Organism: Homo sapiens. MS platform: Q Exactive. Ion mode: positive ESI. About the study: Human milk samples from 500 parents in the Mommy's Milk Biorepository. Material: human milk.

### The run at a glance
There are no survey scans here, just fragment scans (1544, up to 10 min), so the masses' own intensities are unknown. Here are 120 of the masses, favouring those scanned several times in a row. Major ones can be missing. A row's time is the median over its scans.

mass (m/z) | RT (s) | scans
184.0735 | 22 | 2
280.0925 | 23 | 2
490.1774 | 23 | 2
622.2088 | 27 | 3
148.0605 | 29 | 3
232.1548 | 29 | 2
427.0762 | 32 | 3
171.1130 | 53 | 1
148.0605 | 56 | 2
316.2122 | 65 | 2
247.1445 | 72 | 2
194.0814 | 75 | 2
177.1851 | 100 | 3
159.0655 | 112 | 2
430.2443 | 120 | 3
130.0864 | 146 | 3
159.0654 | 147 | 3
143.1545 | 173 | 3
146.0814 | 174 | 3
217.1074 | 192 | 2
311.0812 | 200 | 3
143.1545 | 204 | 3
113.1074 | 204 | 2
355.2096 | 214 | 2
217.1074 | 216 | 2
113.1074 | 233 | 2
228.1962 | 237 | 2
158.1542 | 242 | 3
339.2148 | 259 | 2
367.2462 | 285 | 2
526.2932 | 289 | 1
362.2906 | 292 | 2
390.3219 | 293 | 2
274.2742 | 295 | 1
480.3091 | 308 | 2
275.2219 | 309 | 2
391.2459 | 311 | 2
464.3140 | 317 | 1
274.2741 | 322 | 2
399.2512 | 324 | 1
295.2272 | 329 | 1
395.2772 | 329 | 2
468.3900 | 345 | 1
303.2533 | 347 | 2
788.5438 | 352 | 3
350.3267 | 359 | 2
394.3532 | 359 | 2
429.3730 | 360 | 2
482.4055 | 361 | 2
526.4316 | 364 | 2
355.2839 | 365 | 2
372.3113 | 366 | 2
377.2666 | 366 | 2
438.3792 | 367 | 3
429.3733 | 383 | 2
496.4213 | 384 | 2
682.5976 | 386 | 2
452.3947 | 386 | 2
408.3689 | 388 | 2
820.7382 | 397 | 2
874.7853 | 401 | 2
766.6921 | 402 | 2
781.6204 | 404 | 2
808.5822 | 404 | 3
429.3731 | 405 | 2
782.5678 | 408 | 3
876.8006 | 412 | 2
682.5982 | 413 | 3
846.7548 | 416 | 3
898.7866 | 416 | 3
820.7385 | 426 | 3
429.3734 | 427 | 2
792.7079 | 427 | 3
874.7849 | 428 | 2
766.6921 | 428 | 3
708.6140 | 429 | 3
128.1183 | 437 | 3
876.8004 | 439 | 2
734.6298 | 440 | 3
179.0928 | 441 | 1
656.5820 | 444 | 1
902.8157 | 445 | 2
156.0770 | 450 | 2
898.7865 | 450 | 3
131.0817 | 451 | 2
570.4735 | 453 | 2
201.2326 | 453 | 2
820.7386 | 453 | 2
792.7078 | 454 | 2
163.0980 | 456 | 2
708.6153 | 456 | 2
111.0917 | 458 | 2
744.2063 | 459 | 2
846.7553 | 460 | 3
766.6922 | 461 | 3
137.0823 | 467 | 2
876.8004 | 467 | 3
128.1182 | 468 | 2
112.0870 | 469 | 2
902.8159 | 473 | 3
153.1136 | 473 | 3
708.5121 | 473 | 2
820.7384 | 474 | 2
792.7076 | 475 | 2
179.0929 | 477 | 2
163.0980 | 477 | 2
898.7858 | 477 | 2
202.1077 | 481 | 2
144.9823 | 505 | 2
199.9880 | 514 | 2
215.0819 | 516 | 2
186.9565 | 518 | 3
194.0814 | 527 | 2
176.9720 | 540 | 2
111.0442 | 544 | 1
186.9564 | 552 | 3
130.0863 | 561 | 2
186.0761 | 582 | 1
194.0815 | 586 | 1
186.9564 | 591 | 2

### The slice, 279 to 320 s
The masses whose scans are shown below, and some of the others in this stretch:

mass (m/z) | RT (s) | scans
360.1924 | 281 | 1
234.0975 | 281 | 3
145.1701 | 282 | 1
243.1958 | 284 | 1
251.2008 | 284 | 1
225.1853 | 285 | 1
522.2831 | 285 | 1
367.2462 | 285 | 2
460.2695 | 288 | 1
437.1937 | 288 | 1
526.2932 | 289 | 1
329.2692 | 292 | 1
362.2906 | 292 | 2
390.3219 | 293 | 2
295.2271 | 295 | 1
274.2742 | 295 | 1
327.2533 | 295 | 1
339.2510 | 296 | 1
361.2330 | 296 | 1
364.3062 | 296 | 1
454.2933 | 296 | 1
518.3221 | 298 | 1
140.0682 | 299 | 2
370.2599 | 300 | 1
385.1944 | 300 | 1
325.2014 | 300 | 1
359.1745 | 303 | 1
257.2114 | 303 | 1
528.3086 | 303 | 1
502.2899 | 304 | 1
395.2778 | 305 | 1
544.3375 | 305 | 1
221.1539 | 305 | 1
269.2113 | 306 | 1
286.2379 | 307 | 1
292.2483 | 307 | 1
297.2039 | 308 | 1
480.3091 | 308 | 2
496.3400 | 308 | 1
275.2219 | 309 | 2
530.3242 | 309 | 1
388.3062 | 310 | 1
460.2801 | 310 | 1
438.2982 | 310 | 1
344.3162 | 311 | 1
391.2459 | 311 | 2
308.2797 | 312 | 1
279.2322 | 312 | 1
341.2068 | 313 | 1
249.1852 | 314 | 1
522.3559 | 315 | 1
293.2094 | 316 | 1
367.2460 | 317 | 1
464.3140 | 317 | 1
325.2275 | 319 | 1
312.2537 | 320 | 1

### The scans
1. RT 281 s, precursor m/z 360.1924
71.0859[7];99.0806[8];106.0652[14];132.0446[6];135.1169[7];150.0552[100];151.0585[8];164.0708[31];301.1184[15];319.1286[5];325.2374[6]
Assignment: C19H26N3O4+; most likely C19H22N2O4 as [M+NH4]+. No structure assigned. Class: Benzene and substituted derivatives.
Candidates for C19H22N2O4 [M+NH4]+, with the chance of each:
0.21 COC(=O)Nc1ccc(Cc2ccc(NC(=O)OC(C)C)cc2)cc1 (in silico)
0.05 CCCOC(=O)Nc1ccc(Cc2ccc(NC(=O)OC)cc2)cc1
0.74 other
Peaks:
m/z 71.0859 C5H11+
m/z 99.0806 C6H11O+
m/z 106.0652 C7H8N+
m/z 132.0446 C8H6NO+
m/z 135.1169 C10H15+
m/z 150.0552 C8H8NO2+
m/z 164.0708 C9H10NO2+
m/z 301.1184 C16H17N2O4+ (loss of C3H9N)

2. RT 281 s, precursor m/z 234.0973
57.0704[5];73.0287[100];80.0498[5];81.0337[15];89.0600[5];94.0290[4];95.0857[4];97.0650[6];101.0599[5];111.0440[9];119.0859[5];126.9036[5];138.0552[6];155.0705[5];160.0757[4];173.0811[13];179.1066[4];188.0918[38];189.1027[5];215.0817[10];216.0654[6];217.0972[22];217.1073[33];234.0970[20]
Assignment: Composition C9H16NO6+; not identified further.
Candidates for C9H15NO6 [M+H]+, with the chance of each:
0.17 2-[bis(2-formyloxyethyl)amino]ethyl formate, O=COCCN(CCOC=O)CCOC=O
0.04 2-[(1-carboxy-2-methylpropyl)amino]butanedioic acid, CC(C)C(NC(CC(=O)O)C(=O)O)C(=O)O
0.03 2-[[(1S)-1-carboxyethyl]amino]hexanedioic acid, CC(NC(CCCC(=O)O)C(=O)O)C(=O)O
0.76 other
Peaks:
m/z 57.0704 C4H9+
m/z 73.0287 C3H5O2+
m/z 80.0498 C5H6N+
m/z 81.0337 C5H5O+
m/z 89.0600 C4H9O2+
m/z 94.0290 C5H4NO+
m/z 95.0857 C7H11+
m/z 97.0650 C6H9O+
m/z 101.0599 C5H9O2+
m/z 111.0440 C6H7O2+
m/z 138.0552 C7H8NO2+
m/z 155.0705 C8H11O3+ (loss of CH5NO3)
m/z 173.0811 C8H13O4+ (loss of CH3NO2)
m/z 188.0918 C8H14NO4+ (loss of CH2O2)
m/z 234.0970 C9H16NO6+ precursor

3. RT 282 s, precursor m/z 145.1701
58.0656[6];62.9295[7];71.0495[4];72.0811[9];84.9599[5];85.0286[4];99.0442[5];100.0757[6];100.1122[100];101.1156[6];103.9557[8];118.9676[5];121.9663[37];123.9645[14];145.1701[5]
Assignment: C8H21N2+; most likely C8H20N2 as [M+H]+. No structure assigned. Class: Organonitrogen compounds.
Candidates for C8H20N2 [M+H]+, with the chance of each:
0.32 N,N'-diethylbutane-1,4-diamine, CCNCCCCNCC
0.68 other
Peaks:
m/z 58.0656 C3H8N+ (loss of C5H13N)
m/z 72.0811 C4H10N+ (loss of C4H11N)
m/z 100.1122 C6H14N+ (loss of C2H7N)
m/z 145.1701 C8H21N2+ precursor

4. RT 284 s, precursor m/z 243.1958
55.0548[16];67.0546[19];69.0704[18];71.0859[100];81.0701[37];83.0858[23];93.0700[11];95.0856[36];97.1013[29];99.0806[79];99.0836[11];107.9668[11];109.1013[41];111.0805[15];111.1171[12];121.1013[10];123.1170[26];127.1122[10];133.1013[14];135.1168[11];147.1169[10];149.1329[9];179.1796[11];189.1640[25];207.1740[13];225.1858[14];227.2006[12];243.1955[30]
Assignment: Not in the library, but it fragments like FA 18:2;O offset by -54.0470 = -C4H6. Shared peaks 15, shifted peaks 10. So [M+H]+ of C14H26O3. Treat the relationship as a lead only.
Peaks:
m/z 55.0548 C4H7+
m/z 67.0546 C5H7+
m/z 69.0704 C5H9+
m/z 71.0859 C5H11+
m/z 81.0701 C6H9+
m/z 83.0858 C6H11+
m/z 93.0700 C7H9+
m/z 95.0856 C7H11+
m/z 97.1013 C7H13+
m/z 99.0806 C6H11O+
m/z 109.1013 C8H13+
m/z 111.0805 C7H11O+
m/z 121.1013 C9H13+
m/z 123.1170 C9H15+
m/z 127.1122 C8H15O+
m/z 133.1013 C10H13+
m/z 147.1169 C11H15+
m/z 149.1329 C11H17+
m/z 179.1796 C13H23+ (loss of CH2O2 + H2O)
m/z 189.1640 C14H21+ (loss of 3 H2O)
m/z 207.1740 C14H23O+ (loss of 2 H2O)
m/z 225.1858 C14H25O2+ (loss of H2O)
m/z 243.1955 C14H27O3+ precursor

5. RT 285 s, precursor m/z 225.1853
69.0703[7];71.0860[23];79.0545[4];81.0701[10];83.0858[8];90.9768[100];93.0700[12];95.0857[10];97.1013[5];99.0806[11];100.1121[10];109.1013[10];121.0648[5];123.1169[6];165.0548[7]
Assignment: Comes out with scan 4, and together they fit one molecule, C14H26O3, as [M+H]+ there and [M+H-H2O]+ here. The ion is then C14H25O2+.

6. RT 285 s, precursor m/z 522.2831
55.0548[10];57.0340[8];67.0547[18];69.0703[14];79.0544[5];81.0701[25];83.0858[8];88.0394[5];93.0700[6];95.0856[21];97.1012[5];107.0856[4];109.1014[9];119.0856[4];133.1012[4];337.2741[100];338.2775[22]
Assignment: Composition C24H45NO9P+; not identified further. Class: Glycerophospholipids.
Peaks:
m/z 55.0548 C4H7+
m/z 57.0340 C3H5O+
m/z 67.0547 C5H7+
m/z 69.0703 C5H9+
m/z 79.0544 C6H7+
m/z 81.0701 C6H9+
m/z 83.0858 C6H11+
m/z 88.0394 C3H6NO2+
m/z 93.0700 C7H9+
m/z 95.0856 C7H11+
m/z 97.1012 C7H13+
m/z 107.0856 C8H11+
m/z 109.1014 C8H13+
m/z 119.0856 C9H11+
m/z 133.1012 C10H13+
m/z 337.2741 C21H37O3+

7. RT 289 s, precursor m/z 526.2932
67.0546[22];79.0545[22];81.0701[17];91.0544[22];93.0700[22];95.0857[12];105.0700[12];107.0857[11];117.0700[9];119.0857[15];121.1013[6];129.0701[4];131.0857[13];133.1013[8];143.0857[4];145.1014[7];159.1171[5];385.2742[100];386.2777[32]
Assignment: Lipid: LPE 22:6 (C27H44NO7P, [M+H]+).
Peaks:
m/z 67.0546 C5H7+
m/z 79.0545 C6H7+
m/z 81.0701 C6H9+
m/z 91.0544 C7H7+
m/z 93.0700 C7H9+
m/z 95.0857 C7H11+
m/z 105.0700 C8H9+
m/z 107.0857 C8H11+
m/z 117.0700 C9H9+
m/z 119.0857 C9H11+
m/z 121.1013 C9H13+
m/z 129.0701 C10H9+
m/z 131.0857 C10H11+
m/z 133.1013 C10H13+
m/z 143.0857 C11H11+
m/z 145.1014 C11H13+
m/z 159.1171 C12H15+
m/z 385.2742 C25H37O3+

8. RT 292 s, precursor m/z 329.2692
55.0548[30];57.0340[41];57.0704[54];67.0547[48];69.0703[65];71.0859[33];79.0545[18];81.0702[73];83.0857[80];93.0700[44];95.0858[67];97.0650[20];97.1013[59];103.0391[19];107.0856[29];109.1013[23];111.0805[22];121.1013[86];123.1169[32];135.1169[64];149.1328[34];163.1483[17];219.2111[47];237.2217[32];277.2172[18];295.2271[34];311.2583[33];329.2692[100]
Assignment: [M+H]+ of MG 16:1, C19H36O4.
Peaks:
m/z 55.0548 C4H7+
m/z 57.0340 C3H5O+
m/z 57.0704 C4H9+
m/z 67.0547 C5H7+
m/z 69.0703 C5H9+
m/z 71.0859 C5H11+
m/z 79.0545 C6H7+
m/z 81.0702 C6H9+
m/z 83.0857 C6H11+
m/z 93.0700 C7H9+
m/z 95.0858 C7H11+
m/z 97.0650 C6H9O+
m/z 97.1013 C7H13+
m/z 103.0391 C4H7O3+
m/z 107.0856 C8H11+
m/z 109.1013 C8H13+
m/z 111.0805 C7H11O+
m/z 121.1013 C9H13+
m/z 123.1169 C9H15+
m/z 135.1169 C10H15+
m/z 149.1328 C11H17+
m/z 163.1483 C12H19+
m/z 219.2111 C16H27+
m/z 237.2217 C16H29O+ (loss of C3H8O3)
m/z 277.2172 C18H29O2+
m/z 295.2271 C18H31O3+
m/z 311.2583 C19H35O3+ (loss of H2O)
m/z 329.2692 C19H37O4+ precursor

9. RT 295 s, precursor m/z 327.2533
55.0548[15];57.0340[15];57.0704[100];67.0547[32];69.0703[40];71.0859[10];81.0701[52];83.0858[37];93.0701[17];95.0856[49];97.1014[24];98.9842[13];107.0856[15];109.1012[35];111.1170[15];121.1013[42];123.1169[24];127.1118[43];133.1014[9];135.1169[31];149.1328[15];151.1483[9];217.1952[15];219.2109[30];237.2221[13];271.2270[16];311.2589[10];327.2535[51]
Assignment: Composition C19H35O4+; not identified further.
Peaks:
m/z 55.0548 C4H7+
m/z 57.0340 C3H5O+
m/z 57.0704 C4H9+
m/z 67.0547 C5H7+
m/z 69.0703 C5H9+
m/z 71.0859 C5H11+
m/z 81.0701 C6H9+
m/z 83.0858 C6H11+
m/z 93.0701 C7H9+
m/z 95.0856 C7H11+
m/z 97.1014 C7H13+
m/z 107.0856 C8H11+
m/z 109.1012 C8H13+
m/z 111.1170 C8H15+
m/z 121.1013 C9H13+
m/z 123.1169 C9H15+
m/z 127.1118 C8H15O+
m/z 133.1014 C10H13+
m/z 135.1169 C10H15+
m/z 149.1328 C11H17+
m/z 151.1483 C11H19+
m/z 217.1952 C16H25+
m/z 219.2109 C16H27+
m/z 237.2221 C16H29O+ (loss of C3H6O3)
m/z 271.2270 C16H31O3+ (loss of C3H4O)
m/z 327.2535 C19H35O4+ precursor

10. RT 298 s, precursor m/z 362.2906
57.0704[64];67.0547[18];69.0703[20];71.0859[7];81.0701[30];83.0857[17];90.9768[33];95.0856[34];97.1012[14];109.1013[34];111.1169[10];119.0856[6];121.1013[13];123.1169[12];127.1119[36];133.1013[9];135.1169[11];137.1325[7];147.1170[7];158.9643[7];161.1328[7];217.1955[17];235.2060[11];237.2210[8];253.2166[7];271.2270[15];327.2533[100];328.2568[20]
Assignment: C19H40NO5+; most likely C19H36O5 as [M+NH4]+. No structure assigned.
Peaks:
m/z 57.0704 C4H9+
m/z 67.0547 C5H7+
m/z 69.0703 C5H9+
m/z 71.0859 C5H11+
m/z 81.0701 C6H9+
m/z 83.0857 C6H11+
m/z 95.0856 C7H11+
m/z 97.1012 C7H13+
m/z 109.1013 C8H13+
m/z 111.1169 C8H15+
m/z 119.0856 C9H11+
m/z 121.1013 C9H13+
m/z 123.1169 C9H15+
m/z 127.1119 C8H15O+
m/z 133.1013 C10H13+
m/z 135.1169 C10H15+
m/z 137.1325 C10H17+
m/z 147.1170 C11H15+
m/z 161.1328 C12H17+
m/z 217.1955 C16H25+
m/z 235.2060 C16H27O+
m/z 237.2210 C16H29O+
m/z 253.2166 C16H29O2+
m/z 271.2270 C16H31O3+ (loss of C3H9NO2)
m/z 327.2533 C19H35O4+ (loss of H2O + NH3)

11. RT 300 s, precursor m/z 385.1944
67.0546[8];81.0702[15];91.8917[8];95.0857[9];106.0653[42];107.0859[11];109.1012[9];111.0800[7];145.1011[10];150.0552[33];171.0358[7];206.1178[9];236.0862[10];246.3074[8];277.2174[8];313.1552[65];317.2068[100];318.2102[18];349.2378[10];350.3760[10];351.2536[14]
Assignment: By mass alone: 145.1011 C11H13+, 109.1012 C8H13+, 107.0859 C8H11+, 106.0653 C7H8N+, 95.0857 C7H11+, 81.0702 C6H9+, 67.0546 C5H7+.

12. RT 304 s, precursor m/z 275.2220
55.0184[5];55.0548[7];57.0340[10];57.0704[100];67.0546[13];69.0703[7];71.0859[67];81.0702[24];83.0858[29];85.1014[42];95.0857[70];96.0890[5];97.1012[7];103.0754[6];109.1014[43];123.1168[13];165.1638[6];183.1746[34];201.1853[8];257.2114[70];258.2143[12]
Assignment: [M+H]+ of MG 12:0, C15H30O4.
Peaks:
m/z 55.0184 C3H3O+
m/z 55.0548 C4H7+
m/z 57.0340 C3H5O+
m/z 57.0704 C4H9+
m/z 67.0546 C5H7+
m/z 69.0703 C5H9+
m/z 71.0859 C5H11+
m/z 81.0702 C6H9+
m/z 83.0858 C6H11+
m/z 85.1014 C6H13+
m/z 95.0857 C7H11+
m/z 97.1012 C7H13+
m/z 103.0754 C5H11O2+
m/z 109.1014 C8H13+
m/z 123.1168 C9H15+
m/z 165.1638 C12H21+
m/z 183.1746 C12H23O+ (loss of C3H8O3)
m/z 201.1853 C12H25O2+ (loss of C3H6O2)
m/z 257.2114 C15H29O3+ (loss of H2O)

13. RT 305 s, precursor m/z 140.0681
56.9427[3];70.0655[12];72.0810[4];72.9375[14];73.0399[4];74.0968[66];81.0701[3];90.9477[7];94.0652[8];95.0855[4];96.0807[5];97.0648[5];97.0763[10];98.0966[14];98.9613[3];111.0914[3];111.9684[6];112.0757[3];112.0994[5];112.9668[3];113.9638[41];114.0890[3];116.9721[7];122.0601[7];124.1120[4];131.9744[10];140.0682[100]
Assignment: By mass alone: 73.0399 C2H5N2O+, 72.0810 C4H10N+, 70.0655 C4H8N+.

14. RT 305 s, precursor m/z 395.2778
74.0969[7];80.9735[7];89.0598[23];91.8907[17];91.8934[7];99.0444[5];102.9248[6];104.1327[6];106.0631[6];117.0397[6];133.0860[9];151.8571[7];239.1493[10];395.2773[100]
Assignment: Tentative composition C21H40NaO5+. A better scan would help confirm this.

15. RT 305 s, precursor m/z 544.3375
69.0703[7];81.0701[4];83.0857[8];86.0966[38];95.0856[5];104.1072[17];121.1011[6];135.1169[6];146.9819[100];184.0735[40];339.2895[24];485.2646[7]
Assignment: Likely the lipid LPC 18:1 (C26H52NO7P, [M+Na]+).
Peaks:
m/z 69.0703 C5H9+
m/z 81.0701 C6H9+
m/z 83.0857 C6H11+
m/z 86.0966 C5H12N+
m/z 95.0856 C7H11+
m/z 104.1072 C5H14NO+
m/z 121.1011 C9H13+
m/z 135.1169 C10H15+
m/z 146.9819 C2H5NaO4P+
m/z 339.2895 C21H39O3+
m/z 485.2646 C23H43NaO7P+ (loss of C3H9N)

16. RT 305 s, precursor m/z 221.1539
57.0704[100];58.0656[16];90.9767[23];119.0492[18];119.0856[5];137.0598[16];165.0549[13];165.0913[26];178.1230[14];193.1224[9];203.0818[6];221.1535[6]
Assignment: [M+H]+ of C14H20O2, probably 2,6-Di-tert-butyl-1,4-benzoquinone, CC(C)(C)C1=CC(=O)C=C(C(C)(C)C)C1=O.
Candidates for C14H20O2 [M+H]+, with the chance of each:
0.81 2,6-Di-tert-butyl-1,4-benzoquinone, CC(C)(C)C1=CC(=O)C=C(C(C)(C)C)C1=O
0.07 CC(C)(C)C1=CC(=O)C(C(C)(C)C)=CC1=O
0.12 other
Peaks:
m/z 57.0704 C4H9+ (piece *C(C)(C)C)
m/z 119.0492 C8H7O+
m/z 119.0856 C9H11+
m/z 137.0598 C8H9O2+ (loss of C6H12)
m/z 165.0913 C10H13O2+ (piece *C1=CC(=O)C=C(C(C)(C)C)C1=O)
m/z 193.1224 C12H17O2+ (loss of C2H4)
m/z 221.1535 C14H21O2+ precursor

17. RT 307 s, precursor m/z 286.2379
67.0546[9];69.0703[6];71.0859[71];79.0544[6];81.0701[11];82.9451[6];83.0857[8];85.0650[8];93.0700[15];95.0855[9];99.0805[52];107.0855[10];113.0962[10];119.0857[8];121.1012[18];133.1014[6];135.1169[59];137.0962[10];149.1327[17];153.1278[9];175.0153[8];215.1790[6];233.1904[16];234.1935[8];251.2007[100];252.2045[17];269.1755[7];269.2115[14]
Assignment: Composition C16H32NO3+; not identified further.
Peaks:
m/z 67.0546 C5H7+
m/z 69.0703 C5H9+
m/z 71.0859 C5H11+
m/z 79.0544 C6H7+
m/z 81.0701 C6H9+
m/z 83.0857 C6H11+
m/z 85.0650 C5H9O+
m/z 93.0700 C7H9+
m/z 95.0855 C7H11+
m/z 99.0805 C6H11O+
m/z 107.0855 C8H11+
m/z 113.0962 C7H13O+
m/z 119.0857 C9H11+
m/z 121.1012 C9H13+
m/z 133.1014 C10H13+
m/z 135.1169 C10H15+
m/z 137.0962 C9H13O+
m/z 149.1327 C11H17+
m/z 153.1278 C10H17O+
m/z 215.1790 C16H23+
m/z 233.1904 C16H25O+ (loss of 2 H2O + NH3)
m/z 251.2007 C16H27O2+ (loss of H2O + NH3)
m/z 269.2115 C16H29O3+ (loss of NH3)

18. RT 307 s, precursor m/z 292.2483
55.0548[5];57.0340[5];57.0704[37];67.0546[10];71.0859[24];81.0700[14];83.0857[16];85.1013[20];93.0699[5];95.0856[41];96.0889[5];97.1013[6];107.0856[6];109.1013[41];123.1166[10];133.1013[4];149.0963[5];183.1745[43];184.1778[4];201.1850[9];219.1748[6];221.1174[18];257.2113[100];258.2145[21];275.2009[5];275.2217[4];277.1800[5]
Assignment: Appears at about the same time as scan 12, and the two masses fit one molecule, C15H30O4, as [M+H]+ there and [M+NH4]+ here. Likely the lipid MG 12:0 (C15H30O4, [M+NH4]+).
Peaks:
m/z 55.0548 C4H7+
m/z 57.0340 C3H5O+
m/z 57.0704 C4H9+
m/z 67.0546 C5H7+
m/z 71.0859 C5H11+
m/z 81.0700 C6H9+
m/z 83.0857 C6H11+
m/z 85.1013 C6H13+
m/z 93.0699 C7H9+
m/z 95.0856 C7H11+
m/z 97.1013 C7H13+
m/z 107.0856 C8H11+
m/z 109.1013 C8H13+
m/z 123.1166 C9H15+
m/z 133.1013 C10H13+
m/z 149.0963 C10H13O+
m/z 183.1745 C12H23O+
m/z 201.1850 C12H25O2+ (loss of C3H9NO2)
m/z 257.2113 C15H29O3+ (loss of H2O + NH3)
m/z 275.2217 C15H31O4+ (loss of NH3)

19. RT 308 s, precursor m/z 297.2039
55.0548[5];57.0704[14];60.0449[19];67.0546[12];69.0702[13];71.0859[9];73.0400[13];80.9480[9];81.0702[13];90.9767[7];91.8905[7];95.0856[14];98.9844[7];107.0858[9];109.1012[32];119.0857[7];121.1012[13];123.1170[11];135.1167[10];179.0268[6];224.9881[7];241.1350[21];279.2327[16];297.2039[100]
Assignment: Appears at about the same time as scan 12, and together they fit one molecule, C15H30O4, as [M+H]+ there and [M+Na]+ here. So this ion is probably C15H30NaO4+.
Peaks:
m/z 55.0548 C4H7+
m/z 57.0704 C4H9+
m/z 67.0546 C5H7+
m/z 69.0702 C5H9+
m/z 71.0859 C5H11+
m/z 81.0702 C6H9+
m/z 95.0856 C7H11+
m/z 107.0858 C8H11+
m/z 109.1012 C8H13+
m/z 119.0857 C9H11+
m/z 121.1012 C9H13+
m/z 123.1170 C9H15+
m/z 135.1167 C10H15+
m/z 297.2039 C15H30NaO4+ precursor

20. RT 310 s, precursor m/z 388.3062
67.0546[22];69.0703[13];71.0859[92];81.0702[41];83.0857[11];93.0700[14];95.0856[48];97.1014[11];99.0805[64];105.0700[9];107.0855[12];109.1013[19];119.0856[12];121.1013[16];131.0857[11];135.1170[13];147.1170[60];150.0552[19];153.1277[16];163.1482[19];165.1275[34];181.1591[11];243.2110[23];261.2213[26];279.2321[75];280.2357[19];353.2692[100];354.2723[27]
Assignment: C21H42NO5+; most likely C21H38O5 as [M+NH4]+. No structure assigned.
Peaks:
m/z 67.0546 C5H7+
m/z 69.0703 C5H9+
m/z 71.0859 C5H11+
m/z 81.0702 C6H9+
m/z 83.0857 C6H11+
m/z 93.0700 C7H9+
m/z 95.0856 C7H11+
m/z 97.1014 C7H13+
m/z 99.0805 C6H11O+
m/z 105.0700 C8H9+
m/z 107.0855 C8H11+
m/z 109.1013 C8H13+
m/z 119.0856 C9H11+
m/z 121.1013 C9H13+
m/z 131.0857 C10H11+
m/z 135.1170 C10H15+
m/z 147.1170 C11H15+
m/z 150.0552 C8H8NO2+
m/z 153.1277 C10H17O+
m/z 163.1482 C12H19+
m/z 165.1275 C11H17O+
m/z 181.1591 C12H21O+
m/z 243.2110 C18H27+
m/z 261.2213 C18H29O+
m/z 279.2321 C18H31O2+
m/z 353.2692 C21H37O4+ (loss of H2O + NH3)

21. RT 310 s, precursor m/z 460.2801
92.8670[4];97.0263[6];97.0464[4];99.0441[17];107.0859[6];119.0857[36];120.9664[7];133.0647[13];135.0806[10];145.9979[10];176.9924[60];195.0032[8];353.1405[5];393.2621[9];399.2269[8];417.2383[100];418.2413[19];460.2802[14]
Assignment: A weak lead: LPE O-16:1, C21H44NO6P, [M+Na]+.
Peaks:
m/z 97.0263 C3H6NaO2+
m/z 99.0441 C5H7O2+
m/z 107.0859 C8H11+
m/z 119.0857 C9H11+
m/z 133.0647 C9H9O+
m/z 135.0806 C9H11O+
m/z 145.9979 C2H6NNaO3P+
m/z 176.9924 C3H7NaO5P+
m/z 195.0032 C3H9NaO6P+
m/z 399.2269 C19H37NaO5P+ (loss of C2H7NO)
m/z 417.2383 C19H39NaO6P+ (loss of C2H5N)
m/z 460.2802 C21H44NNaO6P+ precursor

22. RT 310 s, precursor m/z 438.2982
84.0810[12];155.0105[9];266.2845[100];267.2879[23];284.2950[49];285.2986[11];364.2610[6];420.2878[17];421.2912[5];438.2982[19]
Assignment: Appears at about the same time as scan 21, and together they fit one molecule, C21H44NO6P, as [M+Na]+ there and [M+H]+ here. C21H44NO6P, [M+H]+: LPE O-16:1 or an isomer (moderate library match).
Peaks:
m/z 84.0810 C5H10N+
m/z 155.0105 C3H8O5P+
m/z 266.2845 C18H36N+
m/z 284.2950 C18H38NO+
m/z 364.2610 C18H39NO4P+ (loss of C3H6O2)
m/z 420.2878 C21H43NO5P+ (loss of H2O)
m/z 438.2982 C21H45NO6P+ precursor

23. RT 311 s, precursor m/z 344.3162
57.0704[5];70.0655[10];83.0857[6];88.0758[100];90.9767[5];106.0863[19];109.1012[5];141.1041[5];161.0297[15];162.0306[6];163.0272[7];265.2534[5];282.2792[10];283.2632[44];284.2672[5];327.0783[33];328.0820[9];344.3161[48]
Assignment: Tentatively N,N-bis(2-hydroxyethyl)hexadecanamide, CCCCCCCCCCCCCCCC(=O)N(CCO)CCO or a related isomer (C20H41NO3, [M+H]+).
Peaks:
m/z 57.0704 C4H9+
m/z 70.0655 C4H8N+
m/z 83.0857 C6H11+
m/z 88.0758 C4H10NO+
m/z 106.0863 C4H12NO2+
m/z 109.1012 C8H13+
m/z 265.2534 C18H33O+
m/z 282.2792 C18H36NO+ (loss of C2H6O2)
m/z 283.2632 C18H35O2+ (loss of C2H7NO)
m/z 344.3161 C20H42NO3+ precursor

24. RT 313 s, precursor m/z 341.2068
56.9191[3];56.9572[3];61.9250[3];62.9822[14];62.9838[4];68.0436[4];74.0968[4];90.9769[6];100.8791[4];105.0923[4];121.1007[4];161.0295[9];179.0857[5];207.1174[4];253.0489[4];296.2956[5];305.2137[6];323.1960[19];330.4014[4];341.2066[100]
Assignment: Losses from the precursor: H2O to 323.1960. By mass alone: 74.0968 C4H12N+.

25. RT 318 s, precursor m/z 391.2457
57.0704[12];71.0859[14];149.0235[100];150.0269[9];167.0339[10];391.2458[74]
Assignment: Tentative composition C21H36NaO5+.
Peaks:
m/z 57.0704 C4H9+
m/z 71.0859 C5H11+
m/z 149.0235 C8H5O3+
m/z 167.0339 C8H7O4+
m/z 391.2458 C21H36NaO5+ precursor

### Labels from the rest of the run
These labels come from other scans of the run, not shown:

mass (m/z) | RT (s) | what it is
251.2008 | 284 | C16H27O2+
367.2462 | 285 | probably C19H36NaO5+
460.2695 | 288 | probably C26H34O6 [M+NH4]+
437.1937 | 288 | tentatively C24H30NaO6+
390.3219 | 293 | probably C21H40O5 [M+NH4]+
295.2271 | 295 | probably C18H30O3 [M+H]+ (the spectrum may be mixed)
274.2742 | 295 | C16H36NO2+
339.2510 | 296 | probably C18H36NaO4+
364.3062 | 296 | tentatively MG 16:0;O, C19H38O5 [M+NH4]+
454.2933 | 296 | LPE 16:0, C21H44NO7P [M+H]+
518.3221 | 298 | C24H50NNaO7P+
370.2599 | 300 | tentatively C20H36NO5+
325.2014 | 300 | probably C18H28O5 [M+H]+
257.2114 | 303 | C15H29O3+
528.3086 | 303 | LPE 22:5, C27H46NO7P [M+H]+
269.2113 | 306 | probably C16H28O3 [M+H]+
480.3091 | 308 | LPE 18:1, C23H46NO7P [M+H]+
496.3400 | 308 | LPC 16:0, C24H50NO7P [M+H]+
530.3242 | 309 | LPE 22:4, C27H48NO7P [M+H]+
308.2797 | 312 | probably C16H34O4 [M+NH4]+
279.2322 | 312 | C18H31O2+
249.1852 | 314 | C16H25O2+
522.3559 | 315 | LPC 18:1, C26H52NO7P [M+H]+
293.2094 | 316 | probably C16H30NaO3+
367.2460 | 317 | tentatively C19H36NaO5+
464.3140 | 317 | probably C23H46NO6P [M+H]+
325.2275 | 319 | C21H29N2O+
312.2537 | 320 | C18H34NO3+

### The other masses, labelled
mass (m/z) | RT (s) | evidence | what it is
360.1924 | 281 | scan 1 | probably C19H22N2O4 [M+NH4]+
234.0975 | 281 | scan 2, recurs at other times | C9H16NO6+ (perhaps background, or a peak's tail)
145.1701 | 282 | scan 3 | probably C8H20N2 [M+H]+
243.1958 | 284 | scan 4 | probably C14H26O3 [M+H]+
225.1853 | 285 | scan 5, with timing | probably [M+H-H2O]+ of the molecule that gives 243.1958 (C14H26O3)
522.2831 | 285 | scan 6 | C24H45NO9P+
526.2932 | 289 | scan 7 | LPE 22:6, C27H44NO7P [M+H]+
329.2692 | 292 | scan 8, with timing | MG 16:1, C19H36O4 [M+H]+, though it may just be [M+H-H2O]+ of the molecule that gives 364.3062 (tentatively MG 16:0;O)
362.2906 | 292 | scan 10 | probably C19H36O5 [M+NH4]+
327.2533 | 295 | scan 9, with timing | probably [M+H-H2O]+ of the molecule that gives 362.2906 (C19H36O5)
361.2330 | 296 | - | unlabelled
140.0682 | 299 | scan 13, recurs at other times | unlabelled (perhaps background, or a peak's tail)
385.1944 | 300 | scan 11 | unlabelled
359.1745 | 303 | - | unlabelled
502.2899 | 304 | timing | probably [M+Na]+ of the molecule that gives 480.3091 (LPE 18:1)
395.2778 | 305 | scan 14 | tentatively C21H40NaO5+
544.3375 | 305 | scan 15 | likely LPC 18:1, C26H52NO7P [M+Na]+
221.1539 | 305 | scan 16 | likely 2,6-Di-tert-butyl-1,4-benzoquinone, C14H20O2 [M+H]+, usually a lab contaminant
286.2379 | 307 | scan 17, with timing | probably [M+NH4]+ of the molecule that gives 269.2113 (C16H28O3)
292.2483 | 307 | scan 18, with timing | probably [M+NH4]+ of the molecule that gives 275.2219 (MG 12:0)
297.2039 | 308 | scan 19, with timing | probably [M+Na]+ of the molecule that gives 275.2219 (MG 12:0)
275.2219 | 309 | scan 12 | MG 12:0, C15H30O4 [M+H]+
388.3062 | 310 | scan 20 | probably C21H38O5 [M+NH4]+
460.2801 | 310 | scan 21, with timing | probably [M+Na]+ of the molecule that gives 438.2982 (tentatively LPE O-16:1 or an isomer)
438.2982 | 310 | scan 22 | tentatively LPE O-16:1 or an isomer, C21H44NO6P [M+H]+
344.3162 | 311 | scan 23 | tentatively N,N-bis(2-hydroxyethyl)hexadecanamide or an isomer, C20H41NO3 [M+H]+, usually a lab contaminant
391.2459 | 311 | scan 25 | tentatively C21H36NaO5+
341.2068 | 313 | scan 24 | unlabelled

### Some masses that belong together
- At 284 s, 2 masses probably come from one molecule, C14H26O3: 243.1958 [M+H]+ and 225.1853 [M+H-H2O]+.
- At 292 s, 2 masses probably come from one molecule, C19H36O5: 362.2906 [M+NH4]+ and 327.2533 [M+H-H2O]+.
- At 306 s, 2 masses probably come from one molecule, C16H28O3: 269.2113 [M+H]+ and 286.2379 [M+NH4]+.
- At 308 s, 2 masses probably come from one molecule, LPE 18:1 (C23H46NO7P): 480.3091 [M+H]+ and 502.2899 [M+Na]+.
- At 309 s, 3 masses probably come from one molecule, MG 12:0 (C15H30O4): 275.2219 [M+H]+, 297.2039 [M+Na]+ and 292.2483 [M+NH4]+.
- At 310 s, 2 masses probably come from one molecule, tentatively LPE O-16:1 or an isomer (C21H44NO6P): 438.2982 [M+H]+ and 460.2801 [M+Na]+.